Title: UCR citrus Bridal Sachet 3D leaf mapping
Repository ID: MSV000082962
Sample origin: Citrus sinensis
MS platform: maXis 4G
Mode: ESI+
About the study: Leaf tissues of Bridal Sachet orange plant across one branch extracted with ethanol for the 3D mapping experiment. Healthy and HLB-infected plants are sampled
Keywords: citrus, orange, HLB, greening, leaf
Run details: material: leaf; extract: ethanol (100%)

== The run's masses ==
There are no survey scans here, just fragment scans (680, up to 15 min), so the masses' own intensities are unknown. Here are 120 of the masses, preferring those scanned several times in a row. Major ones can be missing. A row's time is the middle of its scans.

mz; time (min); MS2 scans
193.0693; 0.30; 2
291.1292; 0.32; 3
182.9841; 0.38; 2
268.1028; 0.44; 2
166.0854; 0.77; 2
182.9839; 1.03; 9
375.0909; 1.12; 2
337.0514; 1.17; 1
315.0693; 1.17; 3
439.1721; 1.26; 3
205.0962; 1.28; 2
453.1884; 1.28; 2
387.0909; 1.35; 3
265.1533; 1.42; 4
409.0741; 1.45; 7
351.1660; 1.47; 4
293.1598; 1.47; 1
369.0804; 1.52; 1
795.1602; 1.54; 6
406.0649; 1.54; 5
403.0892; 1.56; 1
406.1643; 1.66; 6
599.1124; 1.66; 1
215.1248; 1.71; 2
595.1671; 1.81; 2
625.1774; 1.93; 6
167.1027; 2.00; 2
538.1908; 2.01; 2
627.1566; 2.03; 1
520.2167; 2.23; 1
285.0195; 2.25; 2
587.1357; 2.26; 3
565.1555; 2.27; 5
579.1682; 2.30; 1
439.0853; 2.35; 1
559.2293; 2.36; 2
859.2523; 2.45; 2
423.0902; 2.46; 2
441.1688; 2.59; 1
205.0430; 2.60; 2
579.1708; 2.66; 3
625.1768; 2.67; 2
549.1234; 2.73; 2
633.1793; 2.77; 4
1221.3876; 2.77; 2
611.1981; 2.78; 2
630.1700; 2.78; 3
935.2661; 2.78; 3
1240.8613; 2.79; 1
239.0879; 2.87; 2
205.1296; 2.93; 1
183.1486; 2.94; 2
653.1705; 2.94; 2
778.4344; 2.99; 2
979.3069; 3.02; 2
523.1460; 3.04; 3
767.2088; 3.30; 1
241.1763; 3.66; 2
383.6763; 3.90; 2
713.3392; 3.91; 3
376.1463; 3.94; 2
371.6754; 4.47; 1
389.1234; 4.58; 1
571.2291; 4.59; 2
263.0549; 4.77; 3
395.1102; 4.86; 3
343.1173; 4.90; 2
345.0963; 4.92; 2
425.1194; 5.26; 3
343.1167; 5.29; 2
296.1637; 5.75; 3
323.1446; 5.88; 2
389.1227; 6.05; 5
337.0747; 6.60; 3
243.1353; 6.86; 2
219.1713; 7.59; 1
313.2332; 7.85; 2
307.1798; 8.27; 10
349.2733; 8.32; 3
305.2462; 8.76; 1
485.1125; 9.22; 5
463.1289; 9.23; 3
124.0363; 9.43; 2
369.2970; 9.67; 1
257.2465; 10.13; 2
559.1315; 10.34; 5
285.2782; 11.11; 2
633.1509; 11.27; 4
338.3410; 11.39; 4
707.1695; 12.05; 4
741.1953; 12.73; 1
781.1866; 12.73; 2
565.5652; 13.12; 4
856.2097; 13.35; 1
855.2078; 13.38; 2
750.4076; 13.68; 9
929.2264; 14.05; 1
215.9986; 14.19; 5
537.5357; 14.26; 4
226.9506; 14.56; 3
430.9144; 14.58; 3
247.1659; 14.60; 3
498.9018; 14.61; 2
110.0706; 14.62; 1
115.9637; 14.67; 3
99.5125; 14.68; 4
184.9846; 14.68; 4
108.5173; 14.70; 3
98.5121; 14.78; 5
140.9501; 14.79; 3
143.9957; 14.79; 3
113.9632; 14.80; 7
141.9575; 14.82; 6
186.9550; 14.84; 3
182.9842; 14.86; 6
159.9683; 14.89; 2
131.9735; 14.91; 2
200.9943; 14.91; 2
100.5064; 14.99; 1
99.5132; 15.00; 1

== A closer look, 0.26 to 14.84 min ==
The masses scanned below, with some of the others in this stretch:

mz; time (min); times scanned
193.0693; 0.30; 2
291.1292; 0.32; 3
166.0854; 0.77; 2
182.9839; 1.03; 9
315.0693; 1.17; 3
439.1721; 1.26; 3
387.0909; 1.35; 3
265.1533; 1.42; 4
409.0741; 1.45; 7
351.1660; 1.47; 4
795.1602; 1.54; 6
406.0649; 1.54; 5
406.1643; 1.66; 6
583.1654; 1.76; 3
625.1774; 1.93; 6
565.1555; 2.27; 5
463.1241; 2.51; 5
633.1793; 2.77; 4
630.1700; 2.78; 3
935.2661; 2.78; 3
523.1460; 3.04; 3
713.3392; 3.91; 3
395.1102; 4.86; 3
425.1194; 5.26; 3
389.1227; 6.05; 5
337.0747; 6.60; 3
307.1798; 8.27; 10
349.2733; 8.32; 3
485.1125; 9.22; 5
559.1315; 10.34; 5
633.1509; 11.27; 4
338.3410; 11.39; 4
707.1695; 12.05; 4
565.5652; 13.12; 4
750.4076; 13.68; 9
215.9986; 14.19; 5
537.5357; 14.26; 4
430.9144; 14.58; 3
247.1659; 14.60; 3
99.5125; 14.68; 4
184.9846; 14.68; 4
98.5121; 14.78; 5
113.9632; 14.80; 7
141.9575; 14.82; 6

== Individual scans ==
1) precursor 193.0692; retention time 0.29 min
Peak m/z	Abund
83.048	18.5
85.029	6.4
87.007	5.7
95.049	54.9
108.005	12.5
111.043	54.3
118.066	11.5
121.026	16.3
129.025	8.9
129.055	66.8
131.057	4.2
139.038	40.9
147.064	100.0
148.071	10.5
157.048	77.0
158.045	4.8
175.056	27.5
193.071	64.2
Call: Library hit: Quinic acid; C7H12O6; [M+H]+; O=C(O)C1(O)CC(O)C(O)C(O)C1. A positional isomer or stereoisomer could give the same spectrum. (Organic oxygen compounds > Organooxygen compounds).
Assigned peaks: 83.048: C5H7O+; 87.007: C3H3O3+; 95.049: C6H7O+; 111.043: C6H7O2+; 129.055: C6H9O3+ loss of CH2O2 + H2O; 139.038: C7H7O3+ loss of 3 H2O; 147.064: C6H11O4+ loss of CH2O2; 157.048: C7H9O4+ loss of 2 H2O; 193.071: precursor

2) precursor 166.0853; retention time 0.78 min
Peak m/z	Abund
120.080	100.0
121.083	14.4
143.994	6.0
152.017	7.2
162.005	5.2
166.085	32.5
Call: Ion C9H12NO2+, likely [M+H]+ of C9H11NO2; structure open. Confidence 0.96.
Possible structures for C9H11NO2 [M+H]+ (probability): Phenylalanine, NC(Cc1ccccc1)C(=O)O (27%); 4,5,6,7-tetrahydro-3H-indole-5-carboxylic acid, O=C(O)C1CCC2=C(CC=N2)C1 (3%); none of these (70%)
Assigned peaks: 120.080: C8H10N+ loss of CH2O2; 166.085: precursor

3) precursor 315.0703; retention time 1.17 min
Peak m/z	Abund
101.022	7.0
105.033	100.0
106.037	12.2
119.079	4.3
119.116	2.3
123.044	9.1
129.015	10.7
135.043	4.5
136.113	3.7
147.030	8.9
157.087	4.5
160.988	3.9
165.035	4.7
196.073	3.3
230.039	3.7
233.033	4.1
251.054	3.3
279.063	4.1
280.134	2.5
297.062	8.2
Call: The ion is C13H15O9+. Another ion of the same compound would help confirm this. Confidence 0.97.
Assigned peaks: 101.022: C4H5O3+; 105.033: C7H5O+; 123.044: C7H7O2+; 135.043: C8H7O2+

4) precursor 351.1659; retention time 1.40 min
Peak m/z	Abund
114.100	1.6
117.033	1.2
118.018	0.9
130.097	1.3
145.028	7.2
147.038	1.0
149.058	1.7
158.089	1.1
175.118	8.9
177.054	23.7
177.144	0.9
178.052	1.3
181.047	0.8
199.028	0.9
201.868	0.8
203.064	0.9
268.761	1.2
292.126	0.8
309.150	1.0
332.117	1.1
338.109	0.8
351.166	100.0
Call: Ion C16H23N4O5+, likely [M+H]+ of C16H22N4O5; structure open. Confidence 0.94. Likely class: Carboxylic acids and derivatives.
Possible structures for C16H22N4O5 [M+H]+ (probability): COc1cc(C=CC(=O)NC(CCCNC(=N)N)C(=O)O)ccc1O (in silico) (20%); COc1ccc(C=CC(=O)NC(CCCN=C(N)N)C(=O)O)cc1O (6%); none of these (74%)
Assigned peaks: 117.033: C8H5O+; 130.097: C5H12N3O+; 145.028: C9H5O2+; 175.118: C6H15N4O2+; 177.054: C10H9O3+; 351.166: precursor

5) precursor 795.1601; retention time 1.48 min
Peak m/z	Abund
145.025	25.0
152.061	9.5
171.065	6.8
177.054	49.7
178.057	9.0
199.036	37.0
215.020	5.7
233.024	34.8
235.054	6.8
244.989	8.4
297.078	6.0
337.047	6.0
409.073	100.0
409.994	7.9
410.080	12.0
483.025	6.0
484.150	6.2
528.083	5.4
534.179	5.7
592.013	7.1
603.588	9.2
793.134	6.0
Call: The ion is C32H36NaO22+. Confidence 0.97. Likely class: Organooxygen compounds.
Assigned peaks: 145.025: C7H6NaO2+; 171.065: C8H11O4+; 177.054: C10H9O3+; 199.036: C10H8NaO3+; 244.989: C6H6NaO9+

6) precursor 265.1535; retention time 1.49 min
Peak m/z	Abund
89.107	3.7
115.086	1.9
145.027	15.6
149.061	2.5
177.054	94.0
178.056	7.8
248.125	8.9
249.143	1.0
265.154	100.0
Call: Best structure, with high confidence: Feruloylputrescine, COc1cc(C=CC(=O)NCCCCN)ccc1O (C14H20N2O3, [M+H]+). Confidence 0.99. Likely class: Cinnamic acids and derivatives.
Possible structures for C14H20N2O3 [M+H]+ (probability): Feruloylputrescine, COc1cc(C=CC(=O)NCCCCN)ccc1O (99%); none of these (1%)
Assigned peaks: 145.027: C9H5O2+; 177.054: C10H9O3+ feruloyl acylium; 265.154: precursor

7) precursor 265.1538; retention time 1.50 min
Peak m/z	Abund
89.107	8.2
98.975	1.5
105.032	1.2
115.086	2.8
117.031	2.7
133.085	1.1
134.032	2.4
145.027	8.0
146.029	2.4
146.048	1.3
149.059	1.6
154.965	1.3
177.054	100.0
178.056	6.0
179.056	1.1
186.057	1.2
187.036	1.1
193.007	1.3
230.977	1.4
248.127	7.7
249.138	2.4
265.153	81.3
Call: Neutral formula C14H20N2O3 ([M+H]+); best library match Feruloylputrescine, SMILES COc1cc(C=CC(=O)NCCCCN)ccc1O. Regioisomers cannot be ruled out by MS2. (Phenylpropanoids and polyketides / Cinnamic acids and derivatives).
Assigned peaks: 89.107: C4H13N2+; 105.032: C7H5O+; 115.086: C5H11N2O+; 145.027: C9H5O2+; 149.059: C9H9O2+; 177.054: C10H9O3+ feruloyl acylium; 248.127: C14H18NO3+ loss of NH3; 265.153: precursor

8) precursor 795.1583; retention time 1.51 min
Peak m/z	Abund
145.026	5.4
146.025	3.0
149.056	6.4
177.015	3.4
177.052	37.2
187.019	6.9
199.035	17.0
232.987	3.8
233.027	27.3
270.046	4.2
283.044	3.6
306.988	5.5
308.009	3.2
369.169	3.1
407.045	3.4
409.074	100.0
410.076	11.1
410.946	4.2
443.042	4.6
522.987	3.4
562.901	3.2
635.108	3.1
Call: The ion is C32H36NaO22+. Confidence 0.97. Likely class: Organooxygen compounds.
Assigned peaks: 145.026: C7H6NaO2+; 149.056: C7H10NaO2+; 177.052: C8H10NaO3+; 187.019: C5H8NaO6+; 199.035: C10H8NaO3+

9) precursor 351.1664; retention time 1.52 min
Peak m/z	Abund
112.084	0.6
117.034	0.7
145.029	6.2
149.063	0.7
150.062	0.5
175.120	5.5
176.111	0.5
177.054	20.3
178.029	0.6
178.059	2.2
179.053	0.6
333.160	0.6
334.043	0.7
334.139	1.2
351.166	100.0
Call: Ion C16H23N4O5+, likely [M+H]+ of C16H22N4O5; structure open. Confidence 0.99. Likely class: Carboxylic acids and derivatives.
Possible structures for C16H22N4O5 [M+H]+ (probability): COc1cc(C=CC(=O)NC(CCCNC(=N)N)C(=O)O)ccc1O (in silico) (20%); COc1ccc(C=CC(=O)NC(CCCN=C(N)N)C(=O)O)cc1O (6%); none of these (74%)
Assigned peaks: 145.029: C9H5O2+; 177.054: C10H9O3+; 334.139: C16H20N3O5+ loss of NH3; 351.166: precursor

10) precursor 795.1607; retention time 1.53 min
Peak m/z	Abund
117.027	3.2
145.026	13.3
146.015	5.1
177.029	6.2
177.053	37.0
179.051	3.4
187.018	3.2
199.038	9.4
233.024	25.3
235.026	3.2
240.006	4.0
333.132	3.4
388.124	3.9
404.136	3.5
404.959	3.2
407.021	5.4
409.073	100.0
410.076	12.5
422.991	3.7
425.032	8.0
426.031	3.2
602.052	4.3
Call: The ion is C32H36NaO22+. Confidence 0.97. Likely class: Organooxygen compounds.
Assigned peaks: 145.026: C7H6NaO2+; 199.038: C12H7O3+

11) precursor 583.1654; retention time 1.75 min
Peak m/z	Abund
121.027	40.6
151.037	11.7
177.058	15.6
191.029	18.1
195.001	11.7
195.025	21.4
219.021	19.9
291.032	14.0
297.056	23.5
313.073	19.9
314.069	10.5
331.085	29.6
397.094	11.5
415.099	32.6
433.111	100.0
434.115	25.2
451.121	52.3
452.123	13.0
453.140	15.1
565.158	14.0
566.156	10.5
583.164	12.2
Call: Ion C26H31O15+, likely [M+H]+ of C26H30O15; structure open. Confidence 0.91.
Assigned peaks: 121.027: C7H5O2+; 291.032: C10H11O10+; 313.073: C10H17O11+; 331.085: C10H19O12+; 397.094: C14H21O13+; 415.099: C21H19O9+; 433.111: C21H21O10+; 451.121: C21H23O11+; 453.140: C21H25O11+; 565.158: C26H29O14+ loss of H2O; 583.164: precursor

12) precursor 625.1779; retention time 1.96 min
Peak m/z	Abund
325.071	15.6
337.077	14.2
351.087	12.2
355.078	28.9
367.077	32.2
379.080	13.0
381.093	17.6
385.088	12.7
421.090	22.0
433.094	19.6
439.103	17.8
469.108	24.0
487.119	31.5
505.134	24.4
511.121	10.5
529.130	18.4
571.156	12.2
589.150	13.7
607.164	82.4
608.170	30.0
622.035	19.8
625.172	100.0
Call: The ion is C28H33O16+. Confidence 0.99.
Assigned peaks: 325.071: C18H13O6+; 337.077: C12H17O11+; 351.087: C20H15O6+; 355.078: C19H15O7+; 367.077: C20H15O7+; 381.093: C21H17O7+; 385.088: C20H17O8+; 433.094: C17H21O13+; 439.103: C16H23O14+; 487.119: C24H23O11+; 505.134: C24H25O12+; 511.121: C26H23O11+; 529.130: C26H25O12+; 589.150: C28H29O14+ loss of 2 H2O; 607.164: C28H31O15+ loss of H2O; 625.172: precursor

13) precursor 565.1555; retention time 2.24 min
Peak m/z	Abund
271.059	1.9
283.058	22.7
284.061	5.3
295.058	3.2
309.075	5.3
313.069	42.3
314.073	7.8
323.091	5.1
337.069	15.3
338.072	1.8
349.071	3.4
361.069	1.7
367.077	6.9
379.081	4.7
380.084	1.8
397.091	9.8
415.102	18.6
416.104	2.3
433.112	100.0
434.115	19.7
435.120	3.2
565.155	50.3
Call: The ion is C26H29O14+. Confidence 1.00. Likely class: Flavonoids.
Assigned peaks: 283.058: C16H11O5+; 309.075: C18H13O5+; 313.069: C17H13O6+; 323.091: C19H15O5+; 337.069: C19H13O6+; 367.077: C20H15O7+; 397.091: C21H17O8+; 415.102: C21H19O9+; 433.112: C21H21O10+; 565.155: precursor

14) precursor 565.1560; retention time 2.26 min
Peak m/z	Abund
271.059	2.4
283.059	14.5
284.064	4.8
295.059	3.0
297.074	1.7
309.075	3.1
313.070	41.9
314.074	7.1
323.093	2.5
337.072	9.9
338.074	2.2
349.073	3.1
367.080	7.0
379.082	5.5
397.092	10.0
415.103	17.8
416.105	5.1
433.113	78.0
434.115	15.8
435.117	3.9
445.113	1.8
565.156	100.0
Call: The ion is C26H29O14+. Confidence 1.00. Likely class: Flavonoids.
Assigned peaks: 283.059: C16H11O5+; 313.070: C17H13O6+; 337.072: C19H13O6+; 367.080: C20H15O7+; 397.092: C21H17O8+; 433.113: C21H21O10+; 565.156: precursor

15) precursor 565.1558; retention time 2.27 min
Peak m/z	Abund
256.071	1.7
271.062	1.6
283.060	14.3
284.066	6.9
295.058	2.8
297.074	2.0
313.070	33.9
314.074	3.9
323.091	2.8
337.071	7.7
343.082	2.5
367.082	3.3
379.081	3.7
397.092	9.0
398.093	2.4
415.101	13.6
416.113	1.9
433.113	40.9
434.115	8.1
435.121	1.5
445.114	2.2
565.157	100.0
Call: The ion is C26H29O14+. Confidence 1.00. Likely class: Flavonoids.
Assigned peaks: 283.060: C16H11O5+; 295.058: C17H11O5+; 297.074: C17H13O5+; 313.070: C17H13O6+; 323.091: C19H15O5+; 337.071: C19H13O6+; 343.082: C18H15O7+; 367.082: C20H15O7+; 397.092: C21H17O8+; 415.101: C21H19O9+; 433.113: C21H21O10+; 445.114: C22H21O10+; 565.157: precursor

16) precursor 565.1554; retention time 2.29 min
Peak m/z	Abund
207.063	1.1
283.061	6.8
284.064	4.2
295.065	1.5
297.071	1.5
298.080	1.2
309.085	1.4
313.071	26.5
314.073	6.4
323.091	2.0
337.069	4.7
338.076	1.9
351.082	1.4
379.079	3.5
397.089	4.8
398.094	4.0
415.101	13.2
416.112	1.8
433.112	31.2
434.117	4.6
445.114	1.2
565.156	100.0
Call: The ion is C26H29O14+. Confidence 1.00. Likely class: Flavonoids.
Assigned peaks: 283.061: C16H11O5+; 295.065: C10H15O10+; 313.071: C17H13O6+; 323.091: C19H15O5+; 337.069: C19H13O6+; 351.082: C20H15O6+; 397.089: C21H17O8+; 415.101: C21H19O9+; 433.112: C21H21O10+; 565.156: precursor

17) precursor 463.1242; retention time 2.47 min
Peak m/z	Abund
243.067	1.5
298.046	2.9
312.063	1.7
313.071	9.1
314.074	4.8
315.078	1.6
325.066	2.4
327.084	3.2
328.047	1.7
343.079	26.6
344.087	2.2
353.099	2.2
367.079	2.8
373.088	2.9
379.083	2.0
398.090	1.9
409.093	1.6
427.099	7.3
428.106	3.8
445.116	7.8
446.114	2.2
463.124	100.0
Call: The ion is C22H23O11+. Confidence 1.00. Likely class: Flavonoids.
Assigned peaks: 313.071: C17H13O6+; 325.066: C18H13O6+; 327.084: C18H15O6+; 343.079: C18H15O7+; 353.099: C20H17O6+; 367.079: C20H15O7+; 373.088: C19H17O8+ loss of C3H6O3; 379.083: C21H15O7+; 409.093: C22H17O8+ loss of 3 H2O; 427.099: C22H19O9+ loss of 2 H2O; 463.124: precursor

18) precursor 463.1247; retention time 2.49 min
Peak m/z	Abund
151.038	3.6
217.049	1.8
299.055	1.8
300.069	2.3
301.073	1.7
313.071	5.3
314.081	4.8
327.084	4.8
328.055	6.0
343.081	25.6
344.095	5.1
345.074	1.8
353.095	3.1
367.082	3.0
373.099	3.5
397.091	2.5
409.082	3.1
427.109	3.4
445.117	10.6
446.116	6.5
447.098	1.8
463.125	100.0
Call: The ion is C22H23O11+. Confidence 0.96. Likely class: Flavonoids.
Assigned peaks: 151.038: C8H7O3+; 217.049: C12H9O4+; 299.055: C16H11O6+; 313.071: C17H13O6+; 327.084: C18H15O6+; 343.081: C18H15O7+; 345.074: C21H13O5+; 367.082: C20H15O7+; 397.091: C21H17O8+; 463.125: precursor

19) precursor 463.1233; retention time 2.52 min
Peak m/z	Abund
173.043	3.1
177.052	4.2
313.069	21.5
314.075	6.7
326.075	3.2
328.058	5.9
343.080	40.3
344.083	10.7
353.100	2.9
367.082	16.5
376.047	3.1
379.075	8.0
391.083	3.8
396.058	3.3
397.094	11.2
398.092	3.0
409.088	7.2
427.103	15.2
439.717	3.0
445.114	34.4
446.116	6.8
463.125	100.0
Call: The ion is C22H23O11+. Confidence 1.00. Likely class: Flavonoids.
Assigned peaks: 173.043: C7H9O5+; 177.052: C10H9O3+; 313.069: C17H13O6+; 343.080: C18H15O7+; 353.100: C20H17O6+; 367.082: C20H15O7+; 391.083: C22H15O7+; 397.094: C21H17O8+; 409.088: C22H17O8+ loss of 3 H2O; 427.103: C22H19O9+ loss of 2 H2O; 445.114: C22H21O10+ loss of H2O; 463.125: precursor

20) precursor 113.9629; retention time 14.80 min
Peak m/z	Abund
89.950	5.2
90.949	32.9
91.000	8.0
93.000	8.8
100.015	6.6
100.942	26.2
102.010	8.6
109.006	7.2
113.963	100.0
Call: Likely inorganic or metal-containing ion. Confidence 0.80.

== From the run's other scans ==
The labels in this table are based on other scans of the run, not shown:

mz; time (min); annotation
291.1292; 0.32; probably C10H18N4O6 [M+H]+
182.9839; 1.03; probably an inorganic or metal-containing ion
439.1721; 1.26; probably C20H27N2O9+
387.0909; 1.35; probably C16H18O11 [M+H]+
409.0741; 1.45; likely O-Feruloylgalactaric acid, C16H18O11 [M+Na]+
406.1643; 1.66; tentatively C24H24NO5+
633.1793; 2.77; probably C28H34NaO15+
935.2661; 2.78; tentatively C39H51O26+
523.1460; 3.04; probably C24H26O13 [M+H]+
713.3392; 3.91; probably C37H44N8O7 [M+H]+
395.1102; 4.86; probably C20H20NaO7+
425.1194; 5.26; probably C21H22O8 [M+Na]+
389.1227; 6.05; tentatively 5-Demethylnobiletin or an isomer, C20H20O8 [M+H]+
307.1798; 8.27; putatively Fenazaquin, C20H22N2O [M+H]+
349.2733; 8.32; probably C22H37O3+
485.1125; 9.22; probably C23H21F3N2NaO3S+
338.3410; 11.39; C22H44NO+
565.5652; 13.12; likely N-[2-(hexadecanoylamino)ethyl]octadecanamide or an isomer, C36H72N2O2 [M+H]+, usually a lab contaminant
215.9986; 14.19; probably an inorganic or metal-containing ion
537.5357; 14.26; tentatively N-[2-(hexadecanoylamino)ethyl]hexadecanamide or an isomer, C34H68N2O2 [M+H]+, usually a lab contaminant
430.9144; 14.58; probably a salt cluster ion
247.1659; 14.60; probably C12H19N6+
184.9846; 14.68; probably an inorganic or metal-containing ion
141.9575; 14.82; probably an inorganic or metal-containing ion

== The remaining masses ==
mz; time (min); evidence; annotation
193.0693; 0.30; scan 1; putatively Quinic acid, C7H12O6 [M+H]+
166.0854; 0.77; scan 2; probably C9H11NO2 [M+H]+
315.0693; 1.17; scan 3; probably C13H15O9+
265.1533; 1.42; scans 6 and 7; Feruloylputrescine, C14H20N2O3 [M+H]+
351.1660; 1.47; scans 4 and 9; probably C16H22N4O5 [M+H]+
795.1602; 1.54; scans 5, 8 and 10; C32H36NaO22+
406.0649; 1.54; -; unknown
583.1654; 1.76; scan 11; probably C26H30O15 [M+H]+
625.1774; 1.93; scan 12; C28H33O16+
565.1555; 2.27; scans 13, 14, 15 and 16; C26H29O14+
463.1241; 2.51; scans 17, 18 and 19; C22H23O11+
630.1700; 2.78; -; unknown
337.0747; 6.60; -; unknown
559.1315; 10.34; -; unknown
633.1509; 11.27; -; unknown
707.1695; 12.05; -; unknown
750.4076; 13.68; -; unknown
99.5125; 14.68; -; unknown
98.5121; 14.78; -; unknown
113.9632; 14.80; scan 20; probably an inorganic or metal-containing ion